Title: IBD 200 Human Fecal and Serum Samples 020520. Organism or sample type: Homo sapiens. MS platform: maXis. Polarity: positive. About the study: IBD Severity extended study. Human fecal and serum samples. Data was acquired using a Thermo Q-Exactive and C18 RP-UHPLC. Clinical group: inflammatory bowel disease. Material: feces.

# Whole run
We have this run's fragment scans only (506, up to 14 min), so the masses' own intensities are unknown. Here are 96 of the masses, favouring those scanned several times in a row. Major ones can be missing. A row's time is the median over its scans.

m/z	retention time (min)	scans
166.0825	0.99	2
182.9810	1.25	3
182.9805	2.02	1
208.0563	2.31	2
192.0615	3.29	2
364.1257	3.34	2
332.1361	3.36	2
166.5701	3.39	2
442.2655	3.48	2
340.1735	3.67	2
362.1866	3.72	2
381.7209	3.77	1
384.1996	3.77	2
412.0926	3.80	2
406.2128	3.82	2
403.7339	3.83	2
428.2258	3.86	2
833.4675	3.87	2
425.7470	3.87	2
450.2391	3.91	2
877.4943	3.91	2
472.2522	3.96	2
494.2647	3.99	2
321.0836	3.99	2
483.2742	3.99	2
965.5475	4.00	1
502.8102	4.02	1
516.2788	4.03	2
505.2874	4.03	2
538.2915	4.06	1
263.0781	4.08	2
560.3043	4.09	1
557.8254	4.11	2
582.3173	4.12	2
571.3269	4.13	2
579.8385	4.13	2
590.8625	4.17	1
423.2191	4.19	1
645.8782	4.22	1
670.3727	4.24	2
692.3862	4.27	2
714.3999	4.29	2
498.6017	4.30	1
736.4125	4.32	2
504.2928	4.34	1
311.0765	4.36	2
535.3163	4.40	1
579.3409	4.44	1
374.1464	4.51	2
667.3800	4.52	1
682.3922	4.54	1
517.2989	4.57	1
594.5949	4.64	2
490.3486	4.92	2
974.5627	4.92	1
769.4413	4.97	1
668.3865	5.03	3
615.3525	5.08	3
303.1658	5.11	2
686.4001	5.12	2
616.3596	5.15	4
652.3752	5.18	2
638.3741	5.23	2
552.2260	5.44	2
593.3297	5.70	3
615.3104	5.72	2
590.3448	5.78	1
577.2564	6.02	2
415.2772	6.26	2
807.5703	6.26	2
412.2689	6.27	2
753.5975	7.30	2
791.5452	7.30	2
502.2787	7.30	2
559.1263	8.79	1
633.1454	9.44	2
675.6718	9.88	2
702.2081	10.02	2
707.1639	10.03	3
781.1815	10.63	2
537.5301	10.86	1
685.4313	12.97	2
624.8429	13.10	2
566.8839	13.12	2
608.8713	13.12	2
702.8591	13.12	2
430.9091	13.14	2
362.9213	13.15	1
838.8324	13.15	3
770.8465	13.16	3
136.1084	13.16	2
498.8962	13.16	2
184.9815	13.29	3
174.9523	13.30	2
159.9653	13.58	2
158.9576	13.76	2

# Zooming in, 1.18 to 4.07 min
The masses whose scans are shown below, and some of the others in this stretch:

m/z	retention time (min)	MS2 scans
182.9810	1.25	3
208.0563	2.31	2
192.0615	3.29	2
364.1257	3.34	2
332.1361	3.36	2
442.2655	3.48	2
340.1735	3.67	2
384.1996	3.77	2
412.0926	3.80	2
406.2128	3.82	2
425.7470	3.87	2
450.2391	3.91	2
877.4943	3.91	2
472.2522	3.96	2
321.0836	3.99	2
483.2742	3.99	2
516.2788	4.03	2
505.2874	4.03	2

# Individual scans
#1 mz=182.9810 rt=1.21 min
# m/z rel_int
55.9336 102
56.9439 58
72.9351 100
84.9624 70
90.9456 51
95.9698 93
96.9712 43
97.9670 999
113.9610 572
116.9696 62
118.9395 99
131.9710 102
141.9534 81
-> Reads as inorganic or metal-containing ion.

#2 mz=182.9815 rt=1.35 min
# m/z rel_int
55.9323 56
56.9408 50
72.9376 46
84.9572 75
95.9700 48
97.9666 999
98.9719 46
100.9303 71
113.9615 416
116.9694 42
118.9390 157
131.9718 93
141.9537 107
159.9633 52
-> Reads as inorganic or metal-containing ion.

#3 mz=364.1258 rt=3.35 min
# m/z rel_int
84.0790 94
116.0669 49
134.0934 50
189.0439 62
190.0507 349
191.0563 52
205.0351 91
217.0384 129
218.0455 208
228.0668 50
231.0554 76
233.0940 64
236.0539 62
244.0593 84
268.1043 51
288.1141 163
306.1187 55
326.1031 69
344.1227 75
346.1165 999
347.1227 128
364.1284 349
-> C17H19FN3O5+; most likely C17H18FN3O5 as [M+H]+. No structure assigned.
Assigned peaks:
84.0790 = C5H10N+
134.0934 = C4H12N3O2+
236.0539 = C11H10NO5+
288.1141 = C15H15FN3O2+
344.1227 = C17H18N3O5+
346.1165 = C17H17FN3O4+
364.1284 = precursor

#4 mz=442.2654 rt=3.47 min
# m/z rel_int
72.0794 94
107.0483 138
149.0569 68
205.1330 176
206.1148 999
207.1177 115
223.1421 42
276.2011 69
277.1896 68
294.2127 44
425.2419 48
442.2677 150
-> C25H36N3O4+; most likely C25H35N3O4 as [M+H]+. No structure assigned.
Assigned peaks:
72.0794 = C4H10N+
107.0483 = C7H7O+
149.0569 = C4H9N2O4+
205.1330 = C12H17N2O+
206.1148 = C7H16N3O4+
223.1421 = C12H19N2O2+
277.1896 = C16H25N2O2+
425.2419 = C25H33N2O4+
442.2677 = precursor
Possible structures for C25H35N3O4 [M+H]+ (probability):
0.11 NCCCCN(CCCNC(=O)CCc1ccc(O)cc1)C(=O)CCc1ccc(O)cc1 (in silico)
0.05 O=C(CCc1ccc(O)cc1)NCCCCNCCCNC(=O)CCc1ccc(O)cc1 (in silico)
0.84 something else

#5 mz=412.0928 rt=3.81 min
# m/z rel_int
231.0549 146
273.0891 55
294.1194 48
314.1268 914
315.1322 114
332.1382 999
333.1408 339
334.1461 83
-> [M+H]+ of C17H18FN3O6S, probably sulfociprofloxacin, O=C(O)c1cn(C2CC2)c2cc(N3CCN(S(=O)(=O)O)CC3)c(F)cc2c1=O.

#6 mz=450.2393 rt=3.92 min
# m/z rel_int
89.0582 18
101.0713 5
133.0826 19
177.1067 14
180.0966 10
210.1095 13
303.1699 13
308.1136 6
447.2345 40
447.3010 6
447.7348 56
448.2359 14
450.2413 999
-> Tentative composition C26H32N3O4+. Another ion of the same compound would help confirm this.

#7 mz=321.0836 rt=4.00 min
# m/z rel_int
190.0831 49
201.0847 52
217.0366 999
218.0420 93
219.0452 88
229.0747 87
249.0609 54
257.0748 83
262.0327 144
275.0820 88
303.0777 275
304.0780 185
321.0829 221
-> Reads as metal adduct ion.

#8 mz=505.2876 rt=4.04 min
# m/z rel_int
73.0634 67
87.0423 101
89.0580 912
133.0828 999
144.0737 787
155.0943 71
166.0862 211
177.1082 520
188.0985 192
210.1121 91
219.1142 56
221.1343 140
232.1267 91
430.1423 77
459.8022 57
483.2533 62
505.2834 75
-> The ion is C21H45O13+. Some main peaks are unassigned, so the spectrum may be mixed.

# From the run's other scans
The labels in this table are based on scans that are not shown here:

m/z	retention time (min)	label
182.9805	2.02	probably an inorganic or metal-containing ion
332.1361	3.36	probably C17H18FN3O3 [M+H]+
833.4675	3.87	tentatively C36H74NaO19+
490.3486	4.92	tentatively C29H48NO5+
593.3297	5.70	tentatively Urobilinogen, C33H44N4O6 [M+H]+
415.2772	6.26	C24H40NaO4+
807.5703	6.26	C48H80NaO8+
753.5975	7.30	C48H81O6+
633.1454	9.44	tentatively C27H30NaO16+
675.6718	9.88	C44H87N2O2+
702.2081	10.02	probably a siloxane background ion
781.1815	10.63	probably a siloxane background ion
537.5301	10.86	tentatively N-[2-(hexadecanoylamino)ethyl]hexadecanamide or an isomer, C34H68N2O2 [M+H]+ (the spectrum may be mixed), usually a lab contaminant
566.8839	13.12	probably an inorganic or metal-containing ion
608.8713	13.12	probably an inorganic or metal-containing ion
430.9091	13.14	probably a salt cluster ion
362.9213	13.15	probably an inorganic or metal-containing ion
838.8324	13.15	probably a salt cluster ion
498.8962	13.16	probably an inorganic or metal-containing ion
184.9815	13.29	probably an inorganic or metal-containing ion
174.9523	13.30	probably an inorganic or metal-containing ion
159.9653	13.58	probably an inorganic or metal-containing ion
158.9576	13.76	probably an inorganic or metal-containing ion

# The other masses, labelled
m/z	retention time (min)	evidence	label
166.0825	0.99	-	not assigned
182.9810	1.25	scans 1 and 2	probably an inorganic or metal-containing ion
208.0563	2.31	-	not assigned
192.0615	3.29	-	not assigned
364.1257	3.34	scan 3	probably C17H18FN3O5 [M+H]+
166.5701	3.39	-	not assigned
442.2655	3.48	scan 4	probably C25H35N3O4 [M+H]+
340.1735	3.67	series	probably an ethoxylated polymer, in a series with steps of C2H4O
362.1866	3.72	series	probably an ethoxylated polymer, in a series with steps of C2H4O
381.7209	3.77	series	probably an ethoxylated polymer, in a series with steps of C2H4O
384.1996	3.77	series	probably an ethoxylated polymer, in a series with steps of C2H4O
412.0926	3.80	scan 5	likely sulfociprofloxacin, C17H18FN3O6S [M+H]+
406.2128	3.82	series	probably an ethoxylated polymer, in a series with steps of C2H4O
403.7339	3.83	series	probably an ethoxylated polymer, in a series with steps of C2H4O
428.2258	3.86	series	probably an ethoxylated polymer, in a series with steps of C2H4O
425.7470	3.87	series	probably an ethoxylated polymer, in a series with steps of C2H4O
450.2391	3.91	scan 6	tentatively C26H32N3O4+
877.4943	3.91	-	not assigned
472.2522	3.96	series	probably an ethoxylated polymer, in a series with steps of C2H4O
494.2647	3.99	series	probably an ethoxylated polymer, in a series with steps of C2H4O
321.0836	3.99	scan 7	probably a metal adduct ion
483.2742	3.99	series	probably an ethoxylated polymer, in a series with steps of C2H4O
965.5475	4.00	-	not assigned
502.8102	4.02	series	probably an ethoxylated polymer, in a series with steps of C2H4O
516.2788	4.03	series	probably an ethoxylated polymer, in a series with steps of C2H4O
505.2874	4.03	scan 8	probably C21H45O13+ (the spectrum may be mixed), in a PEG-type series, so probably a contaminant
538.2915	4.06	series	probably an ethoxylated polymer, in a series with steps of C2H4O
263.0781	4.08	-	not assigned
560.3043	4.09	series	probably an ethoxylated polymer, in a series with steps of C2H4O
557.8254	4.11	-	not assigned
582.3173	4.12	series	probably an ethoxylated polymer, in a series with steps of C2H4O
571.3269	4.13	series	probably an ethoxylated polymer, in a series with steps of C2H4O
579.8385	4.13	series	probably an ethoxylated polymer, in a series with steps of C2H4O
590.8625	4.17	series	probably an ethoxylated polymer, in a series with steps of C2H4O
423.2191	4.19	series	probably an ethoxylated polymer, in a series with steps of C2H4O
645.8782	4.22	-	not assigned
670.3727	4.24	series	probably an ethoxylated polymer, in a series with steps of C2H4O
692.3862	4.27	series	probably an ethoxylated polymer, in a series with steps of C2H4O
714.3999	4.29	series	probably an ethoxylated polymer, in a series with steps of C2H4O
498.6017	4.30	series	probably an ethoxylated polymer, in a series with steps of C2H4O
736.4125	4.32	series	probably an ethoxylated polymer, in a series with steps of C2H4O
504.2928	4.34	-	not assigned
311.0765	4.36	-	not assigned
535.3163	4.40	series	probably an ethoxylated polymer, in a series with steps of C2H4O
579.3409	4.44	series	probably an ethoxylated polymer, in a series with steps of C2H4O
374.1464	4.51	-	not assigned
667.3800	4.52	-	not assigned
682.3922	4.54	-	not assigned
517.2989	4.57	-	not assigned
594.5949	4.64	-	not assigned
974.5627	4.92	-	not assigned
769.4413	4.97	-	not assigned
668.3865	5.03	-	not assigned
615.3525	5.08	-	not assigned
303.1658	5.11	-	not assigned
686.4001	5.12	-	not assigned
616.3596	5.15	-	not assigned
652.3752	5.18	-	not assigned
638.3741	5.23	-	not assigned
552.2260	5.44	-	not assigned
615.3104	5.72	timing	probably [M+Na]+ of the molecule that gives 593.3297 (tentatively Urobilinogen)
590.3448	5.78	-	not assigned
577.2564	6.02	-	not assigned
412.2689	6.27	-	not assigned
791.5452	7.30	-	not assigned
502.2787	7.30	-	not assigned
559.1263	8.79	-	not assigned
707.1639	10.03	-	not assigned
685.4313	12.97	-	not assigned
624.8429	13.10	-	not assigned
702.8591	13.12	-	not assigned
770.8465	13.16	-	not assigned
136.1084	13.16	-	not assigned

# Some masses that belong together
- At 5.70 min, 2 masses probably come from one molecule, tentatively Urobilinogen (C33H44N4O6): 593.3297 [M+H]+ and 615.3104 [M+Na]+.